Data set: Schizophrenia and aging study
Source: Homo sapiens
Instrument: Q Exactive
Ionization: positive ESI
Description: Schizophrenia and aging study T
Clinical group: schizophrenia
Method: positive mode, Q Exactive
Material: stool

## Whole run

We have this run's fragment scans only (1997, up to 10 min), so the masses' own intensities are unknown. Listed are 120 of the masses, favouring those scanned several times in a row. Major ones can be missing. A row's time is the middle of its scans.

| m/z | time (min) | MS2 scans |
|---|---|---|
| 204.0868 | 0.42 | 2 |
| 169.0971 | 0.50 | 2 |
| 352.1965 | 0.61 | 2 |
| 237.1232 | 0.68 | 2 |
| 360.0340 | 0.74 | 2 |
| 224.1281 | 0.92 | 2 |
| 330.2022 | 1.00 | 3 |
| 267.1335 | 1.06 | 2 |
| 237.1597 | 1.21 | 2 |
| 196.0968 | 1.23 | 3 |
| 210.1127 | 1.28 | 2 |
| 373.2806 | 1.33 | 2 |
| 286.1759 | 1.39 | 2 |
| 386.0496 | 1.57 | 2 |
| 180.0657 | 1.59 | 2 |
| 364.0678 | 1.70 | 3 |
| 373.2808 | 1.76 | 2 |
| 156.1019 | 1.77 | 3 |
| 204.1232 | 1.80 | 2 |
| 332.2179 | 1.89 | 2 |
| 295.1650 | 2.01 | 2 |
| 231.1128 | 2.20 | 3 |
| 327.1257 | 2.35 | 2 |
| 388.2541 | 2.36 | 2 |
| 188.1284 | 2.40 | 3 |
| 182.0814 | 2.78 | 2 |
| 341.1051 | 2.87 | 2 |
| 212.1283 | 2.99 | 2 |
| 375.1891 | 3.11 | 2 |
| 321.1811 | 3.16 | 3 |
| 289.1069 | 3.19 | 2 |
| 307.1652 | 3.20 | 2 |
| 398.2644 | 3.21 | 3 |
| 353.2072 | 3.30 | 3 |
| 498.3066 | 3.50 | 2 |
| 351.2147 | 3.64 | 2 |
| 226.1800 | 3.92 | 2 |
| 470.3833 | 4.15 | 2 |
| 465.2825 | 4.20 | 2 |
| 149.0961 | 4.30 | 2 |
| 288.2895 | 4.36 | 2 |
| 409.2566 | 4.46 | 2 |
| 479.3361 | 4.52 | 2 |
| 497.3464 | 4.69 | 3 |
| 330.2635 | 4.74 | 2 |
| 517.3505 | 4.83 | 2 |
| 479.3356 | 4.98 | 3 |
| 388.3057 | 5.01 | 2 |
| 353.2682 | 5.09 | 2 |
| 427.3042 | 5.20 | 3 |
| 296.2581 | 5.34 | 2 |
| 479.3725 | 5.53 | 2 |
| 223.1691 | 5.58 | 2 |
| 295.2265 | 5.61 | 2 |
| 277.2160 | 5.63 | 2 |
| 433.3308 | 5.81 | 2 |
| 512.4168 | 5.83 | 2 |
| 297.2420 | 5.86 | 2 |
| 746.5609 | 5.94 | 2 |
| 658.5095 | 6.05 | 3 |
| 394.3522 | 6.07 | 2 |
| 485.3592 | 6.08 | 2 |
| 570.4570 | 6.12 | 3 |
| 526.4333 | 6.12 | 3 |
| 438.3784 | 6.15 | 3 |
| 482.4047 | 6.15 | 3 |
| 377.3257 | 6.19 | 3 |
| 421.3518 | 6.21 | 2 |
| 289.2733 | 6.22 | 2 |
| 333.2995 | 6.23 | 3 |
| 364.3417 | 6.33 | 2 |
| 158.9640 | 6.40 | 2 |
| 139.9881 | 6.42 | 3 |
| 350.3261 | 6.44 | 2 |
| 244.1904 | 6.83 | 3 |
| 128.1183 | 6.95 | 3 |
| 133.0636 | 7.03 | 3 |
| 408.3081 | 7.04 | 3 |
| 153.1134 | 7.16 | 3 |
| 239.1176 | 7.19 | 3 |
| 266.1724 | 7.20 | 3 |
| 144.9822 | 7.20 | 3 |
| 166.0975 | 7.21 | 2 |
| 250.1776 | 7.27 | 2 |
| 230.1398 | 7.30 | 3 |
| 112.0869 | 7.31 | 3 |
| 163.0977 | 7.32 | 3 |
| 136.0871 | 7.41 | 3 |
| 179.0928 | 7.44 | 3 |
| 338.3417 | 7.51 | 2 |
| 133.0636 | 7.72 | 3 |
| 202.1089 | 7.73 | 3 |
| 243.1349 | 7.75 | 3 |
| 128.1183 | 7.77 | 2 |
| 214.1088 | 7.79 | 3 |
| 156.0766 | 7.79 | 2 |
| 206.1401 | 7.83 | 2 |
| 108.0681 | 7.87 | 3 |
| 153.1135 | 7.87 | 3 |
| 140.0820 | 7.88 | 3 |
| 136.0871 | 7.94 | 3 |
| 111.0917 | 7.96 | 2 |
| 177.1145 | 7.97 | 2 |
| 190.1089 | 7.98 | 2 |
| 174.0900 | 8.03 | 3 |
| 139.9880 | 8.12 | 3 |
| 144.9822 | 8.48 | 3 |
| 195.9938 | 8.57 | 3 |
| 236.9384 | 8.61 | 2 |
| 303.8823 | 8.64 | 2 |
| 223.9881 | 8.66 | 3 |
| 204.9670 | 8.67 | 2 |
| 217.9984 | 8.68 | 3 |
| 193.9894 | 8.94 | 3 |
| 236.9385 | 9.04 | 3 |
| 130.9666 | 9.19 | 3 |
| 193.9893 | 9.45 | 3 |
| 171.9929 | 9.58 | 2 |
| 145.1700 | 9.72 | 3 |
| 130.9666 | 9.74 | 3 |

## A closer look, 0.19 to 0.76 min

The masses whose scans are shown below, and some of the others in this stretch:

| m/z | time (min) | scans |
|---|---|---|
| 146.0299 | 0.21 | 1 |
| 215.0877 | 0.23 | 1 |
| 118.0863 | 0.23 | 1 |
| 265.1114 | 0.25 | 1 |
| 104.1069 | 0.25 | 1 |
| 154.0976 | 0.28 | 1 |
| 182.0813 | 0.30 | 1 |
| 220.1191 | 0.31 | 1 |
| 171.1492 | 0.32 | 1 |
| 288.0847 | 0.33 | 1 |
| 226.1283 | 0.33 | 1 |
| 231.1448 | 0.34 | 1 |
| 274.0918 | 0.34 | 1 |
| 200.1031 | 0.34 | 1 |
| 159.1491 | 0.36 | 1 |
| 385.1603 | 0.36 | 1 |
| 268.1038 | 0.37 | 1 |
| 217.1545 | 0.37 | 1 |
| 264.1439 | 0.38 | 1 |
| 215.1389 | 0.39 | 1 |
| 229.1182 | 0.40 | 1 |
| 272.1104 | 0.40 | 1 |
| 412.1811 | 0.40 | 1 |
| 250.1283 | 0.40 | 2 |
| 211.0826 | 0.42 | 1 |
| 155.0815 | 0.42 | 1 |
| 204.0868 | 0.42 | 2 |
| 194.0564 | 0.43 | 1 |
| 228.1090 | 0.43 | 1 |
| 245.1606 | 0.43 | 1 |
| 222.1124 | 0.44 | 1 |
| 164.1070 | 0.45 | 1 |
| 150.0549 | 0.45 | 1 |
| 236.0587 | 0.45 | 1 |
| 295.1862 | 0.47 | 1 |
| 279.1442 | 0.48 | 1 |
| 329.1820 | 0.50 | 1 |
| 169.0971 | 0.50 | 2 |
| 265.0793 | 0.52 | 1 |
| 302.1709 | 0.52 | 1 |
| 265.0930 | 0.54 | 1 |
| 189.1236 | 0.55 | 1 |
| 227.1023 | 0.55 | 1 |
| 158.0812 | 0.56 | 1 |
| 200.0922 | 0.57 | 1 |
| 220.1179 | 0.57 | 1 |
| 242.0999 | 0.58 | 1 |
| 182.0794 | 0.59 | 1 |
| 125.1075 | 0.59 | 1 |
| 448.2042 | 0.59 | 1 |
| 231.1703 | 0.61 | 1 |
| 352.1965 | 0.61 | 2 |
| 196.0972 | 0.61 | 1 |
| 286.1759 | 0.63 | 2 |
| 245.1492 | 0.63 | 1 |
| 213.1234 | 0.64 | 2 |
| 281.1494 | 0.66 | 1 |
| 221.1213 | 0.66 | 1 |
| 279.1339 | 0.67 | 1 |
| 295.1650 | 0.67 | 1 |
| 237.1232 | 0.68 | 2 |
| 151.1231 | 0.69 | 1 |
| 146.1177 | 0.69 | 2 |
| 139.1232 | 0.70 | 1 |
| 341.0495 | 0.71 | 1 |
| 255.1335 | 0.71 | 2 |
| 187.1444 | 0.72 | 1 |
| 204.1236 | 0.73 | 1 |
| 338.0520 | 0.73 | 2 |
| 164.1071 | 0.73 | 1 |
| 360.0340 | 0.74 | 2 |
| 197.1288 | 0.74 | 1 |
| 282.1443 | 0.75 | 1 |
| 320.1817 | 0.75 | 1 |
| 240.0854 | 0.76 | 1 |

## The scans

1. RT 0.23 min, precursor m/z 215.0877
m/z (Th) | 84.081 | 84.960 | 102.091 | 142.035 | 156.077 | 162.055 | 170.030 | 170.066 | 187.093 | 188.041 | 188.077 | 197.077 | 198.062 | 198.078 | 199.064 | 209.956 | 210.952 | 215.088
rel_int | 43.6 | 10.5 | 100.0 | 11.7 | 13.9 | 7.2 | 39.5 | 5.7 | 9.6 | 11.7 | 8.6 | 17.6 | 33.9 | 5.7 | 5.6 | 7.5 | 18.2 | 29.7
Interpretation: Precursor loses NH3 to 198.062, H2O to 197.077, C2H7N to 170.030. No confident formula. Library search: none.

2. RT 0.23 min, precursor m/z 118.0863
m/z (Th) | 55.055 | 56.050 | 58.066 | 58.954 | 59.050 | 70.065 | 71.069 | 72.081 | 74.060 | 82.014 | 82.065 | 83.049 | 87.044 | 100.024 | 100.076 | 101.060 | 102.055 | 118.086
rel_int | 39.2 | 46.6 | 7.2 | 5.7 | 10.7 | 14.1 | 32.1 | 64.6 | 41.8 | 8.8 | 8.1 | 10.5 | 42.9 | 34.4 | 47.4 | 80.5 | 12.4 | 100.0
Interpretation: The ion is C5H12NO2+. Confidence 0.97.
Peak assignments: 55.055 C4H7+ | 56.050 C3H6N+ | 58.066 C3H8N+ | 59.050 C3H7O+ | 70.065 C4H8N+ | 72.081 C4H10N+ | 74.060 C3H8NO+ | 82.065 C5H8N+ | 83.049 C5H7O+ | 87.044 C4H7O2+ | 100.076 C5H10NO+ | 101.060 C5H9O2+ | 102.055 C4H8NO2+ | 118.086 C5H12NO2+ (precursor)

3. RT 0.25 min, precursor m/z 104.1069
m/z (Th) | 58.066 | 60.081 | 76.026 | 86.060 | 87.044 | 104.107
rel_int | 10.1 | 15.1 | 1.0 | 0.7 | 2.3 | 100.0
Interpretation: Best structure, with high confidence: Choline, C[N+](C)(C)CCO (C5H14NO, [M]+). Confidence 0.93. Likely class: Organonitrogen compounds.
Ranked candidates for C5H14NO [M]+: 0.93 Choline, C[N+](C)(C)CCO | 0.07 not listed
Peak assignments: 58.066 C3H8N+ dimethyliminium | 60.081 C3H10N+ protonated trimethylamine | 104.107 C5H14NO+ (precursor)

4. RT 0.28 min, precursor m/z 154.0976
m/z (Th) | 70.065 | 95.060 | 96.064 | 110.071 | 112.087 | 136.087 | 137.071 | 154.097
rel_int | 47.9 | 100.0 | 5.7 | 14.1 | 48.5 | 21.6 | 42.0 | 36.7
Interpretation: The ion is C7H12N3O+. Confidence 1.00.
Peak assignments: 70.065 C4H8N+ | 95.060 C5H7N2+ | 110.071 C5H8N3+ | 112.087 C5H10N3+ | 136.087 C7H10N3+ | 137.071 C7H9N2O+ | 154.097 C7H12N3O+ (precursor)

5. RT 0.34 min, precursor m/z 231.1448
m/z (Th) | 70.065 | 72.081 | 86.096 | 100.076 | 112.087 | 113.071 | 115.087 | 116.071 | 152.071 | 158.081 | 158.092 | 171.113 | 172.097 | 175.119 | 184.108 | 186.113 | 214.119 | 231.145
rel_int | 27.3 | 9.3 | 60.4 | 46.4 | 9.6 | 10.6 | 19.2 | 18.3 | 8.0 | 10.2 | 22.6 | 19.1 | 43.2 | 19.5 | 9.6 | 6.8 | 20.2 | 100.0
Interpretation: C9H19N4O3+; most likely C9H18N4O3 as [M+H]+. No structure assigned. Confidence 0.80. Likely class: Carboxylic acids and derivatives.
Peak assignments: 70.065 C4H8N+ | 72.081 C4H10N+ | 86.096 C5H12N+ | 100.076 C5H10NO+ | 112.087 C5H10N3+ | 113.071 C5H9N2O+ | 115.087 C5H11N2O+ | 116.071 C5H10NO2+ | 152.071 C8H10NO2+ | 158.081 C7H12NO3+ | 158.092 C6H12N3O2+ | 171.113 C8H15N2O2+ | 172.097 C8H14NO3+ | 175.119 C6H15N4O2+ | 184.108 C8H14N3O2+ | 214.119 C9H16N3O3+ | 231.145 C9H19N4O3+ (precursor)

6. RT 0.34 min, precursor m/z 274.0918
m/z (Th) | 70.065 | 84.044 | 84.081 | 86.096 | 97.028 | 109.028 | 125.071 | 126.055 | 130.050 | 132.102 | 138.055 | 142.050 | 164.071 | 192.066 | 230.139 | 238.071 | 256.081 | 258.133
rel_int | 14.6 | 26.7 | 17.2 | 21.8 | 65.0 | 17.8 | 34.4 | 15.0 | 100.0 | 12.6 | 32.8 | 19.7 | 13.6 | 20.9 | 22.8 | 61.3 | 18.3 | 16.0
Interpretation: The ion is C11H16NO7+. Confidence 0.99.
Ranked candidates for C11H17NO8 [M+H-H2O]+: 0.12 N-Fructosyl pyroglutamate, O=C(O)C1CCC(=O)N1CC1(O)OC(CO)C(O)C1O | 0.07 O=C(O)C1CCC(=O)N1CC1(O)OCC(O)C(O)C1O | 0.04 O=C(CN1C(=O)CCC1C(=O)O)C(O)C(O)C(O)CO | 0.77 not listed
Peak assignments: 70.065 C4H8N+ | 84.044 C4H6NO+ | 84.081 C5H10N+ | 86.096 C5H12N+ | 97.028 C5H5O2+ | 109.028 C6H5O2+ | 126.055 C6H8NO2+ | 130.050 C5H8NO3+ | 138.055 C7H8NO2+ | 142.050 C6H8NO3+ | 164.071 C9H10NO2+ | 192.066 C10H10NO3+ | 238.071 C11H12NO5+ | 256.081 C11H14NO6+

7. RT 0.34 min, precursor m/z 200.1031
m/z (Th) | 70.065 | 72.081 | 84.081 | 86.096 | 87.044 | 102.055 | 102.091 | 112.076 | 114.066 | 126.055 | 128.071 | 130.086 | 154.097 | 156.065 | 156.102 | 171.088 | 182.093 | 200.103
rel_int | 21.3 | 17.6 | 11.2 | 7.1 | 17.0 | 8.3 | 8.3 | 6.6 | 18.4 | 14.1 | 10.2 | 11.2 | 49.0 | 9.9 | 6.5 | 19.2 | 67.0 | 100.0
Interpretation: The ion is C8H14N3O3+. Confidence 0.94.
Peak assignments: 70.065 C4H8N+ | 72.081 C4H10N+ | 84.081 C5H10N+ | 86.096 C5H12N+ | 87.044 C4H7O2+ | 102.055 C4H8NO2+ | 102.091 C5H12NO+ | 112.076 C6H10NO+ | 114.066 C4H8N3O+ | 126.055 C6H8NO2+ | 128.071 C6H10NO2+ | 130.086 C6H12NO2+ | 154.097 C7H12N3O+ | 156.065 C7H10NO3+ | 182.093 C8H12N3O2+ | 200.103 C8H14N3O3+ (precursor)

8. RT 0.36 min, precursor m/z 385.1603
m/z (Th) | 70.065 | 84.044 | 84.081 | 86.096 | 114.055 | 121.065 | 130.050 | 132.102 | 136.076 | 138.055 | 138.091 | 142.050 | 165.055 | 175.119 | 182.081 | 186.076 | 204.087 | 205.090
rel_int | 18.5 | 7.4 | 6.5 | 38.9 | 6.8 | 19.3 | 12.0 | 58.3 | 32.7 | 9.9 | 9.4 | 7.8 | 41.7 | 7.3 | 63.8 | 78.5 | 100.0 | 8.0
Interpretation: C17H25N2O8+; most likely C17H24N2O8 as [M+H]+. No structure assigned. Confidence 0.92. Likely class: Carboxylic acids and derivatives.
Ranked candidates for C17H24N2O8 [M+H]+: 0.22 O=C(CCC(NCC(O)CO)C(=O)O)NC(Cc1ccc(O)cc1)C(=O)O (in silico) | 0.78 not listed
Peak assignments: 70.065 C4H8N+ | 84.044 C4H6NO+ | 84.081 C5H10N+ | 86.096 C5H12N+ | 114.055 C5H8NO2+ | 121.065 C8H9O+ | 130.050 C5H8NO3+ | 132.102 C6H14NO2+ | 136.076 C8H10NO+ | 138.055 C7H8NO2+ | 138.091 C8H12NO+ | 142.050 C6H8NO3+ | 165.055 C9H9O3+ | 182.081 C9H12NO3+ | 186.076 C8H12NO4+ | 204.087 C8H14NO5+

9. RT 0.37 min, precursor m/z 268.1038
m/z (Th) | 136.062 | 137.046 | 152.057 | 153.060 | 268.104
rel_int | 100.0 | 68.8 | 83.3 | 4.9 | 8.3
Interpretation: C10H14N5O4+; most likely C10H13N5O4 as [M+H]+. No structure assigned. Confidence 0.98. Likely class: Purine nucleosides.
Ranked candidates for C10H13N5O4 [M+H]+: 0.14 2'-Deoxyguanosine, N=c1nc(O)c2ncn(C3CC(O)C(CO)O3)c2[nH]1 | 0.86 not listed
Peak assignments: 136.062 C5H6N5+ | 137.046 C5H5N4O+ | 152.057 C5H6N5O+ | 268.104 C10H14N5O4+ (precursor)

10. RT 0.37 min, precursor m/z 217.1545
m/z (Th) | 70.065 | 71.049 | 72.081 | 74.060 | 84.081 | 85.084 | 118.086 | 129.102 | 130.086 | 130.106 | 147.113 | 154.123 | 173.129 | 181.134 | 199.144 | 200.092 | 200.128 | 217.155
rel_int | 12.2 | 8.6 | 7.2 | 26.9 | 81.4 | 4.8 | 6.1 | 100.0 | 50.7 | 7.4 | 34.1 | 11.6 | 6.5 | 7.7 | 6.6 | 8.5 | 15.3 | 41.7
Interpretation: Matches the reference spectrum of Lys-C4:0. Formula C10H20N2O3, ion [M+H]+, structure O=C(O)C(CCCCN)NC(=O)CCC. Could also be C4:0 N-Acyl Lysine (CCCC(=O)NCCCCC(N)C(=O)O).
Peak assignments: 70.065 C4H8N+ | 71.049 C4H7O+ | 72.081 C4H10N+ | 74.060 C3H8NO+ | 84.081 C5H10N+ | 129.102 C6H13N2O+ | 130.086 C6H12NO2+ | 147.113 C6H15N2O2+ | 154.123 C9H16NO+ | 181.134 C10H17N2O+ | 199.144 C10H19N2O2+ | 200.128 C10H18NO3+ | 217.155 C10H21N2O3+ (precursor)

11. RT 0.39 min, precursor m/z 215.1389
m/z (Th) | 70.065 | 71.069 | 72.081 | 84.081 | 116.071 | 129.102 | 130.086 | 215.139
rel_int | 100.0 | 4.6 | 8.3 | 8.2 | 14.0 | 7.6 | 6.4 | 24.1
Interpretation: C10H19N2O3+; most likely C10H18N2O3 as [M+H]+. No structure assigned. Confidence 0.99. Likely class: Carboxylic acids and derivatives.
Ranked candidates for C10H18N2O3 [M+H]+: 0.16 H-Pro-Val-OH, CC(C)C(NC(=O)C1CCCN1)C(=O)O | 0.84 not listed
Peak assignments: 70.065 C4H8N+ | 72.081 C4H10N+ | 84.081 C5H10N+ | 116.071 C5H10NO2+ | 129.102 C6H13N2O+ | 130.086 C6H12NO2+ | 215.139 C10H19N2O3+ (precursor)

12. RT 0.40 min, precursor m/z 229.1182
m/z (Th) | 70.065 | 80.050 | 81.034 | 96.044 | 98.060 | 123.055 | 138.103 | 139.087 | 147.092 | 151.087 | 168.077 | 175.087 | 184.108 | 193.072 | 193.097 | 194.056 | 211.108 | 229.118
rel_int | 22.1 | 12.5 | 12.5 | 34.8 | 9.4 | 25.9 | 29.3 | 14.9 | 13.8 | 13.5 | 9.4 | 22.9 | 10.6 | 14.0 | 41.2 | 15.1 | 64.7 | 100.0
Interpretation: C10H17N2O4+; most likely C10H16N2O4 as [M+H]+. No structure assigned. Confidence 0.90.
Peak assignments: 70.065 C4H8N+ | 80.050 C5H6N+ | 81.034 C5H5O+ | 96.044 C5H6NO+ | 98.060 C5H8NO+ | 123.055 C6H7N2O+ | 139.087 C7H11N2O+ | 147.092 C9H11N2+ | 151.087 C8H11N2O+ | 175.087 C10H11N2O+ | 193.072 C10H11NO3+• | 193.097 C10H13N2O2+ | 211.108 C10H15N2O3+ | 229.118 C10H17N2O4+ (precursor)

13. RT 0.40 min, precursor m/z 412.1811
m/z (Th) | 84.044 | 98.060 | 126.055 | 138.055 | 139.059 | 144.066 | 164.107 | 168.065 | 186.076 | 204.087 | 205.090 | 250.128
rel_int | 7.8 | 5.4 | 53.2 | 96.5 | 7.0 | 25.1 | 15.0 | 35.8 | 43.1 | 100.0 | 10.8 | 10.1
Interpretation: C16H30NO11+; most likely C16H29NO11 as [M+H]+. No structure assigned. Confidence 0.99. Likely class: Organooxygen compounds.
Ranked candidates for C16H29NO11 [M+H]+: 0.19 CCOC1OC(CO)C(O)C(OC2OC(CO)C(O)C(O)C2O)C1NC(C)=O (in silico) | 0.81 not listed
Peak assignments: 84.044 C4H6NO+ | 98.060 C5H8NO+ | 126.055 C6H8NO2+ | 138.055 C7H8NO2+ | 144.066 C6H10NO3+ | 164.107 C10H14NO+ | 168.065 C8H10NO3+ | 186.076 C8H12NO4+ | 204.087 C8H14NO5+ | 250.128 C10H20NO6+

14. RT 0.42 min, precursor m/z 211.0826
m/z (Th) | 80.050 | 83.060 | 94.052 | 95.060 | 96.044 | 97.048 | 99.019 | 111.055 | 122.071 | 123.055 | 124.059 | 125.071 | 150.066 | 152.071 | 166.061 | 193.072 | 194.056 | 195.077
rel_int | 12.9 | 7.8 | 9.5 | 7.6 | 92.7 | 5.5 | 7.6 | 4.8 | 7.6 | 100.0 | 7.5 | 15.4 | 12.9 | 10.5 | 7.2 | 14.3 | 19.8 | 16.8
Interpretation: The ion is C8H11N4O3+. Confidence 0.97.
Peak assignments: 80.050 C5H6N+ | 83.060 C4H7N2+ | 95.060 C5H7N2+ | 96.044 C5H6NO+ | 99.019 C3H3N2O2+ | 111.055 C5H7N2O+ | 122.071 C6H8N3+ | 123.055 C6H7N2O+ | 125.071 C6H9N2O+ | 150.066 C7H8N3O+ | 166.061 C7H8N3O2+ | 193.072 C8H9N4O2+ | 194.056 C8H8N3O3+

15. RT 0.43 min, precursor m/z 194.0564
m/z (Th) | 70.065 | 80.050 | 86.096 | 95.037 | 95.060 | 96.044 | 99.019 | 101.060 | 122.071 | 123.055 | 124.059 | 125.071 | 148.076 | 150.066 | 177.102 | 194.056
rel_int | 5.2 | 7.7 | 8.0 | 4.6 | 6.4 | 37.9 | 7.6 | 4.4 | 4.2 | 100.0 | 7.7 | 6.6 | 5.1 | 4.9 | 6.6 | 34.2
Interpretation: Ion formula probably C8H8N3O3+. This ion alone may not settle the call. Confidence 0.64.
Peak assignments: 80.050 C5H6N+ | 95.060 C5H7N2+ | 96.044 C5H6NO+ | 99.019 C3H3N2O2+ | 122.071 C6H8N3+ | 123.055 C6H7N2O+ | 150.066 C7H8N3O+ | 194.056 C8H8N3O3+ (precursor)

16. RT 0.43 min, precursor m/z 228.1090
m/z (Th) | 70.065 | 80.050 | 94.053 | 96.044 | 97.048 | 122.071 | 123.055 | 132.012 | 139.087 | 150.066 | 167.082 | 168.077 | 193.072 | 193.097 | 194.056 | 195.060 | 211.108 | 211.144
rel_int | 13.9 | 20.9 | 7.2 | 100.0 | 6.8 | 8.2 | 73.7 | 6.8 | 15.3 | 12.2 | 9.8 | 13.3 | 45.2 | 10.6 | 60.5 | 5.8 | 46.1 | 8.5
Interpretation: The ion is C8H14N5O3+. This ion alone may not settle the call. Confidence 0.93.
Peak assignments: 70.065 C4H8N+ | 80.050 C5H6N+ | 96.044 C5H6NO+ | 122.071 C6H8N3+ | 123.055 C6H7N2O+ | 139.087 C7H11N2O+ | 150.066 C7H8N3O+ | 168.077 C7H10N3O2+ | 193.072 C8H9N4O2+

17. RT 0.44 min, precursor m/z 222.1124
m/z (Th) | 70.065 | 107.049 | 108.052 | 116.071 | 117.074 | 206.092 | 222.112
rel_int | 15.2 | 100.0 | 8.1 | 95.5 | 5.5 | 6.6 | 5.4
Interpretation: C12H16NO3+; most likely C12H15NO3 as [M+H]+. No structure assigned. Confidence 0.98. Likely class: Carboxylic acids and derivatives.
Peak assignments: 70.065 C4H8N+ | 107.049 C7H7O+ | 116.071 C5H10NO2+ | 222.112 C12H16NO3+ (precursor)

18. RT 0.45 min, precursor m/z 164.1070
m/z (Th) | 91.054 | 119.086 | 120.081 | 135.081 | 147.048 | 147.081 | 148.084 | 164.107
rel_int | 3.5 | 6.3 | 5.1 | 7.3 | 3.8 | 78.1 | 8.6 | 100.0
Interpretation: The ion is C10H14NO+. Confidence 1.00. Likely class: Tetrahydroisoquinolines.
Peak assignments: 91.054 C7H7+ | 119.086 C9H11+ | 120.081 C8H10N+ | 135.081 C9H11O+ | 147.081 C10H11O+ | 164.107 C10H14NO+ (precursor)

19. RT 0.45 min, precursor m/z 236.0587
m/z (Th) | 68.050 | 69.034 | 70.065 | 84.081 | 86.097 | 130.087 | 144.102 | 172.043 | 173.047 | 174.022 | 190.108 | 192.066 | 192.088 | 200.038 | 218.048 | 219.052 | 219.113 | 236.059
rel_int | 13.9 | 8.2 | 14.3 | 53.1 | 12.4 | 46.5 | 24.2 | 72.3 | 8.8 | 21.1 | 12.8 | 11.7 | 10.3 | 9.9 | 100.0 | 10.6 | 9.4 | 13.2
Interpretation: C8H14NO5S+; most likely C8H13NO5S as [M+H]+. No structure assigned. Confidence 0.98. Likely class: Carboxylic acids and derivatives.
Peak assignments: 68.050 C4H6N+ | 69.034 C4H5O+ | 70.065 C4H8N+ | 84.081 C5H10N+ | 86.097 C5H12N+ | 130.087 C6H12NO2+ | 144.102 C7H14NO2+ | 172.043 C7H10NO2S+ | 174.022 C6H8NO3S+ | 200.038 C8H10NO3S+ | 218.048 C8H12NO4S+ | 236.059 C8H14NO5S+ (precursor)

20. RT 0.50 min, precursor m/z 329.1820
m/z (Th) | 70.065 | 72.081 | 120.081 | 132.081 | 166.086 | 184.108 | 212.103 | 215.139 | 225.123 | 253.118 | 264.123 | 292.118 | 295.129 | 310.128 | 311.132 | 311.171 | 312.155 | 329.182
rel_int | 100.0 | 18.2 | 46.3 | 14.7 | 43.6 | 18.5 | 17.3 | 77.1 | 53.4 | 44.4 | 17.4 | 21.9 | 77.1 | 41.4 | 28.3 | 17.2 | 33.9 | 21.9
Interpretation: Tentatively Asn-Pro-Val, CC(C)C(NC(=O)C1CCCN1C(=O)C(N)CC(N)=O)C(=O)O or a related isomer (C14H24N4O5, [M+H]+). Confidence 0.63.
Peak assignments: 70.065 C4H8N+ | 72.081 C4H10N+ | 120.081 C8H10N+ | 132.081 C9H10N+ | 166.086 C9H12NO2+ | 184.108 C8H14N3O2+ | 212.103 C9H14N3O3+ | 215.139 C10H19N2O3+ | 225.123 C11H17N2O3+ | 253.118 C12H17N2O4+ | 311.171 C14H23N4O4+ | 312.155 C14H22N3O5+ | 329.182 C14H25N4O5+ (precursor)

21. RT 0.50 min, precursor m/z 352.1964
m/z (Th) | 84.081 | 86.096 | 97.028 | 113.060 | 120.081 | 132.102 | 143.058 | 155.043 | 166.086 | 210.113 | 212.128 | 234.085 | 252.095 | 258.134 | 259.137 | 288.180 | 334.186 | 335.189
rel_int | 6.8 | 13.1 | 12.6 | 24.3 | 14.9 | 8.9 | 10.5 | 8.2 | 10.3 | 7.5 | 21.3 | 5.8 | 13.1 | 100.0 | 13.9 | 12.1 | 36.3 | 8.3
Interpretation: The ion is C15H30NO8+. Confidence 0.93. Likely class: Carboxylic acids and derivatives.
Peak assignments: 84.081 C5H10N+ | 86.096 C5H12N+ | 97.028 C5H5O2+ | 113.060 C6H9O2+ | 120.081 C8H10N+ | 132.102 C6H14NO2+ | 166.086 C9H12NO2+ | 258.134 C12H20NO5+ | 288.180 C14H26NO5+ | 334.186 C15H28NO7+

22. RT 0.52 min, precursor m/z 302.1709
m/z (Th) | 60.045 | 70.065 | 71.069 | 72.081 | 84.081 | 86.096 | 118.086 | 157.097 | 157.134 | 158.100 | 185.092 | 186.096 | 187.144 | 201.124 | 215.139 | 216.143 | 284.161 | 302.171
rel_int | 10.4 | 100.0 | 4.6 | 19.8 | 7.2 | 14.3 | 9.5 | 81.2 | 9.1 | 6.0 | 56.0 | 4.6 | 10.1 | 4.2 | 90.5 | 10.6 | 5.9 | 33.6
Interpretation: [M+H]+ of C13H23N3O5; probably Ser-Pro-Val, CC(C)C(NC(=O)C1CCCN1C(=O)C(N)CO)C(=O)O or a near isomer. Confidence 0.71. Likely class: Carboxylic acids and derivatives.
Peak assignments: 60.045 C2H6NO+ | 70.065 C4H8N+ | 72.081 C4H10N+ | 84.081 C5H10N+ | 86.096 C5H12N+ | 118.086 C5H12NO2+ | 157.097 C7H13N2O2+ | 157.134 C8H17N2O+ | 185.092 C8H13N2O3+ | 187.144 C9H19N2O2+ | 201.124 C9H17N2O3+ | 215.139 C10H19N2O3+ | 284.161 C13H22N3O4+ | 302.171 C13H24N3O5+ (precursor)

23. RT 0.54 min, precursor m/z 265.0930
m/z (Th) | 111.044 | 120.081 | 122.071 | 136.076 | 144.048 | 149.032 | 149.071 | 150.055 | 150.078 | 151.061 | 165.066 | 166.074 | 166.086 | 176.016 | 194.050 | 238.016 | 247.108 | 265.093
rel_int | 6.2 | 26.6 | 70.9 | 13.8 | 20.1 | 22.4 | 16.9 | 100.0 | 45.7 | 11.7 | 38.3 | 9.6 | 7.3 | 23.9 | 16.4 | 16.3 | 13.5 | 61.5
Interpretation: Ion formula probably C11H13N4O4+. Confidence 0.63.
Peak assignments: 111.044 C6H7O2+ | 120.081 C8H10N+ | 122.071 C6H8N3+ | 136.076 C8H10NO+ | 149.071 C8H9N2O+ | 150.055 C8H8NO2+ | 165.066 C8H9N2O2+ | 166.086 C9H12NO2+ | 265.093 C11H13N4O4+ (precursor)

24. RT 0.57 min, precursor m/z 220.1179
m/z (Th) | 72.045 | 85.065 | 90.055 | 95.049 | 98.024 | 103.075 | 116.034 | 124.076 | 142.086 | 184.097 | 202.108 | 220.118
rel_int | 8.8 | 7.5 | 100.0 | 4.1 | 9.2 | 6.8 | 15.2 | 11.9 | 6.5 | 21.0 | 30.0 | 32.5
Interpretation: [M+H]+ of pantothenic acid (C9H17NO5); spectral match. CC(C)(CO)C(O)C(=O)NCCC(=O)O. (Organooxygen compounds).
Peak assignments: 72.045 C3H6NO+ | 85.065 C5H9O+ | 90.055 C3H8NO2+ | 95.049 C6H7O+ | 98.024 C4H4NO2+ | 103.075 C5H11O2+ from *C(O)C(C)(C)CO | 116.034 C4H6NO3+ from *C(=O)NCCC(=O)O | 124.076 C7H10NO+ | 142.086 C7H12NO2+ | 184.097 C9H14NO3+ | 202.108 C9H16NO4+ | 220.118 C9H18NO5+ (precursor)

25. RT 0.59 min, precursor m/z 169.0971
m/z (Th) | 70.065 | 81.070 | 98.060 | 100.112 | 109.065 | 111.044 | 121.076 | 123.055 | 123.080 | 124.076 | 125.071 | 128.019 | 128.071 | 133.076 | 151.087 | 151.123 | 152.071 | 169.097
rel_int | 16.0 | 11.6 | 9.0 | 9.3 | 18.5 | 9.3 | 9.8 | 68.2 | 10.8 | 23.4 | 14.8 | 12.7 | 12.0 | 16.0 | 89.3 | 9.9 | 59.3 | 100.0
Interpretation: The ion is C8H13N2O2+. Confidence 1.00.
Peak assignments: 70.065 C4H8N+ | 81.070 C6H9+ | 98.060 C5H8NO+ | 109.065 C7H9O+ | 111.044 C6H7O2+ | 121.076 C7H9N2+ | 123.055 C6H7N2O+ | 124.076 C7H10NO+ | 125.071 C6H9N2O+ | 128.071 C6H10NO2+ | 133.076 C8H9N2+ | 151.087 C8H11N2O+ | 152.071 C8H10NO2+ | 169.097 C8H13N2O2+ (precursor)

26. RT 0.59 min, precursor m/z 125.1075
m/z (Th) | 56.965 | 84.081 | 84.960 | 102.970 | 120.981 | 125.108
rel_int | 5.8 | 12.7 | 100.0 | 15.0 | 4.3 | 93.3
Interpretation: Ion formula probably C7H13N2+. This ion alone may not settle the call.

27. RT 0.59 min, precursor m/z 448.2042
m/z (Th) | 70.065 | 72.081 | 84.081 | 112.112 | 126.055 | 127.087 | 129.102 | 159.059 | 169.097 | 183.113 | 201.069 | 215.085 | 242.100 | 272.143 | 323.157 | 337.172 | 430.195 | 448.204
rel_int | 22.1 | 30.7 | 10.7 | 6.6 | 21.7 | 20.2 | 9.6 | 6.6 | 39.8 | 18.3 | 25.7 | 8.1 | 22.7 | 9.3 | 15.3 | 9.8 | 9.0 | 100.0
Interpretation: By mass alone: 169.097 C8H13N2O2+, 129.102 C6H13N2O+, 127.087 C6H11N2O+, 126.055 C6H8NO2+, 112.112 C7H14N+, 84.081 C5H10N+, 72.081 C4H10N+, 70.065 C4H8N+. Possible markers: 84.081 (lysine or pipecolate immonium), 70.065 (proline immonium). Formula candidates: C26H30N3O2S+, score 0.21. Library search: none.

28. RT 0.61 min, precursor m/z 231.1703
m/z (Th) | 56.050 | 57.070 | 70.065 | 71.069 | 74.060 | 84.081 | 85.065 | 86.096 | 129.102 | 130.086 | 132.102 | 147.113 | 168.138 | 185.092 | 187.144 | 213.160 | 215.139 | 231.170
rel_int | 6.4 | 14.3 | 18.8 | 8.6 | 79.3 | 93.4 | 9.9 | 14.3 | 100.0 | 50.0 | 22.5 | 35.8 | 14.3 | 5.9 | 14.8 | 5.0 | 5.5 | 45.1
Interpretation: C11H23N2O3+; most likely C11H22N2O3 as [M+H]+. No structure assigned. Confidence 0.97. Likely class: Carboxylic acids and derivatives.
Ranked candidates for C11H22N2O3 [M+H]+: 0.11 6-amino-2-(3-methylbutanoylamino)hexanoic acid, CC(C)CC(=O)NC(CCCCN)C(=O)O | 0.89 not listed
Peak assignments: 56.050 C3H6N+ | 57.070 C4H9+ | 70.065 C4H8N+ | 74.060 C3H8NO+ | 84.081 C5H10N+ | 85.065 C5H9O+ | 86.096 C5H12N+ | 129.102 C6H13N2O+ | 130.086 C6H12NO2+ | 132.102 C6H14NO2+ | 147.113 C6H15N2O2+ | 168.138 C10H18NO+ | 187.144 C9H19N2O2+ | 213.160 C11H21N2O2+ | 215.139 C10H19N2O3+ | 231.170 C11H23N2O3+ (precursor)

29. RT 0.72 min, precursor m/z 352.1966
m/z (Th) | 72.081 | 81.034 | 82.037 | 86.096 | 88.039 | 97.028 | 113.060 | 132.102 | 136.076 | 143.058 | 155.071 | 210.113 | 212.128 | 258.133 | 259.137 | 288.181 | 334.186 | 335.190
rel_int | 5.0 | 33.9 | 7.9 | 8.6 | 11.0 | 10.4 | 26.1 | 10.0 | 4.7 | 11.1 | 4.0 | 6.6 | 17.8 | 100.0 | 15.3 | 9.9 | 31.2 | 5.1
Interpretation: The ion is C15H30NO8+. Confidence 0.93. Likely class: Carboxylic acids and derivatives.
Peak assignments: 72.081 C4H10N+ | 81.034 C5H5O+ | 86.096 C5H12N+ | 88.039 C3H6NO2+ | 97.028 C5H5O2+ | 113.060 C6H9O2+ | 132.102 C6H14NO2+ | 136.076 C8H10NO+ | 155.071 C8H11O3+ | 258.133 C12H20NO5+ | 288.181 C14H26NO5+ | 334.186 C15H28NO7+

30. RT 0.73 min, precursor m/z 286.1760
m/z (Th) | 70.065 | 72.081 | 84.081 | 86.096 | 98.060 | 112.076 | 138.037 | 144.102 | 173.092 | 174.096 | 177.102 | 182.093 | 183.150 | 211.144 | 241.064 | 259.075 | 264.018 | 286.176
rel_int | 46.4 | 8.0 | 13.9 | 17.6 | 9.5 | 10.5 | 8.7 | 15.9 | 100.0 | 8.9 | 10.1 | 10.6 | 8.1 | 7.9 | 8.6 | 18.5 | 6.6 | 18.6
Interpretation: C13H24N3O4+; most likely C13H23N3O4 as [M+H]+. No structure assigned. Confidence 0.97.
Ranked candidates for C13H23N3O4 [M+H]+: 0.09 Leu-Pro-Gly, CC(C)CC(N)C(=O)N1CCCC1C(=O)NCC(=O)O | 0.05 Ile-Pro-Gly, CCC(C)C(N)C(=O)N1CCCC1C(=O)NCC(=O)O | 0.86 not listed
Peak assignments: 70.065 C4H8N+ | 72.081 C4H10N+ | 84.081 C5H10N+ | 86.096 C5H12N+ | 98.060 C5H8NO+ | 112.076 C6H10NO+ | 144.102 C7H14NO2+ | 173.092 C7H13N2O3+ | 177.102 C10H13N2O+ | 182.093 C8H12N3O2+ | 183.150 C10H19N2O+ | 211.144 C11H19N2O2+ | 286.176 C13H24N3O4+ (precursor)

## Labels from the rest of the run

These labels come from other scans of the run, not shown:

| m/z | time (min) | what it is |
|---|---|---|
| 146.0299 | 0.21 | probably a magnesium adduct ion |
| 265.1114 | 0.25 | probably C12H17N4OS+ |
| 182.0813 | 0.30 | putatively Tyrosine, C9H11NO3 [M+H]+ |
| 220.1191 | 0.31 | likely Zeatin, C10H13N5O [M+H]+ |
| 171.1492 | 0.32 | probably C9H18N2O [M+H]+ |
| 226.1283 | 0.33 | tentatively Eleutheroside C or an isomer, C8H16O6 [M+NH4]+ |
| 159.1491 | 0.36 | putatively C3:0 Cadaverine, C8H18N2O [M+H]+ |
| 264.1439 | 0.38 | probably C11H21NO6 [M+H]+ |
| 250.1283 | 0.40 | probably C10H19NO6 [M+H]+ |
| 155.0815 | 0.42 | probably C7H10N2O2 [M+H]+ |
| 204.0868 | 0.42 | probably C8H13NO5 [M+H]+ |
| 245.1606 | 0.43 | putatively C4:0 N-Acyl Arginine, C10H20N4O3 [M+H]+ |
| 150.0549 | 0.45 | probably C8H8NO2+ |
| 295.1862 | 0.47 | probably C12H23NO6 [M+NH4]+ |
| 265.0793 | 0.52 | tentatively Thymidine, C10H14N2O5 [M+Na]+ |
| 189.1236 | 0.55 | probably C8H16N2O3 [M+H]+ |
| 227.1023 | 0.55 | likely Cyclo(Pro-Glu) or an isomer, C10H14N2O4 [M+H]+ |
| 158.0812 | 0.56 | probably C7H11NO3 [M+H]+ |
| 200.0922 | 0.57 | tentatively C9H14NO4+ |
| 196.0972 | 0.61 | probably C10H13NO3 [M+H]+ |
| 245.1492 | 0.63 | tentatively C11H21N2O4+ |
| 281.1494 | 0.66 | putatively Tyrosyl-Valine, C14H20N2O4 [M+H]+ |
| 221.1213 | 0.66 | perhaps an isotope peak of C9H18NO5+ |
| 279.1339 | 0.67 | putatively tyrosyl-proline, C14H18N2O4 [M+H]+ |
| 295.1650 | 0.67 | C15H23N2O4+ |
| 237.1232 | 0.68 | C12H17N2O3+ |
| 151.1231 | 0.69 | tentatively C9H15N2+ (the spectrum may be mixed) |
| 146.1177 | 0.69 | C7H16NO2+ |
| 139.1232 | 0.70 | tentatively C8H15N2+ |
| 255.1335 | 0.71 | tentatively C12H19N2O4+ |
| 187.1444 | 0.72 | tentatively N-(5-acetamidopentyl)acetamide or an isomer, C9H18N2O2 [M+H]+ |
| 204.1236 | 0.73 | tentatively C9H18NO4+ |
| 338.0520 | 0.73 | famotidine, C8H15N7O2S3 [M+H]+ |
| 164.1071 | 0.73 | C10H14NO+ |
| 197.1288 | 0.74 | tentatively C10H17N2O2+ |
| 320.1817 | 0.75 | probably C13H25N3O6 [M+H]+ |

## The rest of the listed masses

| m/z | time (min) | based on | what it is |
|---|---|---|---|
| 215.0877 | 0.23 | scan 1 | unassigned |
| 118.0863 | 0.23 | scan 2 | C5H12NO2+ |
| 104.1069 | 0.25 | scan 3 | Choline, C5H14NO [M]+ |
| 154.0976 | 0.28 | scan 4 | C7H12N3O+ |
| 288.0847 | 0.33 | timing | probably [M+K]+ of the molecule that gives 250.1283 (C10H19NO6) |
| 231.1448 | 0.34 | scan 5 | probably C9H18N4O3 [M+H]+ |
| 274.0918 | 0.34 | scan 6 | C11H16NO7+ |
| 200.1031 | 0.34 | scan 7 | C8H14N3O3+ |
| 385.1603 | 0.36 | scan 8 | probably C17H24N2O8 [M+H]+ |
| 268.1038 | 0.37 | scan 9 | probably C10H13N5O4 [M+H]+ |
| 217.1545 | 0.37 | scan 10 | putatively Lys-C4:0 or an isomer, C10H20N2O3 [M+H]+ |
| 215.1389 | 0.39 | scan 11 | probably C10H18N2O3 [M+H]+ |
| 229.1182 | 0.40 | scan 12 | probably C10H16N2O4 [M+H]+ |
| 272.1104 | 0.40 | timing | probably [M+Na]+ of the molecule that gives 250.1283 (C10H19NO6) |
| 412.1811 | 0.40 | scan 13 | probably C16H29NO11 [M+H]+ |
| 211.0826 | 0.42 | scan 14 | C8H11N4O3+ |
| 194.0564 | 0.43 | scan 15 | tentatively C8H8N3O3+ |
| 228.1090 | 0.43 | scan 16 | probably C8H14N5O3+ |
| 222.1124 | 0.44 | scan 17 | probably C12H15NO3 [M+H]+ |
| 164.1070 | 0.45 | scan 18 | C10H14NO+ |
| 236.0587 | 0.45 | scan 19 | probably C8H13NO5S [M+H]+ |
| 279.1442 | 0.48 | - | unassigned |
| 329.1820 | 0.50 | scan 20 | tentatively Asn-Pro-Val or an isomer, C14H24N4O5 [M+H]+ |
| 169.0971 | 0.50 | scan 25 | C8H13N2O2+ |
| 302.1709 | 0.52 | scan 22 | likely Ser-Pro-Val or an isomer, C13H23N3O5 [M+H]+ |
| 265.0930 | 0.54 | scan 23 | tentatively C11H13N4O4+ |
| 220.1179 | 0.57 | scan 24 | putatively pantothenic acid, C9H17NO5 [M+H]+ |
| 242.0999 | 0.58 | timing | probably [M+Na]+ of the molecule that gives 220.1179 (putatively pantothenic acid) |
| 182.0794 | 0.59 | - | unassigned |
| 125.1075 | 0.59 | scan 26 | tentatively C7H13N2+ |
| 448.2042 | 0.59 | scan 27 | unassigned |
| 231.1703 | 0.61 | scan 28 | probably C11H22N2O3 [M+H]+ |
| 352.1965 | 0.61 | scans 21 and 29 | C15H30NO8+ |
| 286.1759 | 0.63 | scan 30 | probably C13H23N3O4 [M+H]+ |
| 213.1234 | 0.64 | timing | probably [M+NH4]+ of the molecule that gives 196.0972 (C10H13NO3) |
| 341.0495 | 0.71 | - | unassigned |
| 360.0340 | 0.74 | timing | probably [M+Na]+ of the molecule that gives 338.0520 (famotidine) |
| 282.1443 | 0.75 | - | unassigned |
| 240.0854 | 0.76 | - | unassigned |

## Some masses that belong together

- At 0.40 min, 3 masses probably come from one molecule, C10H19NO6: 250.1283 [M+H]+, 272.1104 [M+Na]+ and 288.0847 [M+K]+.
- At 0.57 min, 2 masses probably come from one molecule, putatively pantothenic acid (C9H17NO5): 220.1179 [M+H]+ and 242.0999 [M+Na]+.
- At 0.61 min, 2 masses probably come from one molecule, C10H13NO3: 196.0972 [M+H]+ and 213.1234 [M+NH4]+.
- At 0.73 min, 2 masses probably come from one molecule, famotidine (C8H15N7O2S3): 338.0520 [M+H]+ and 360.0340 [M+Na]+.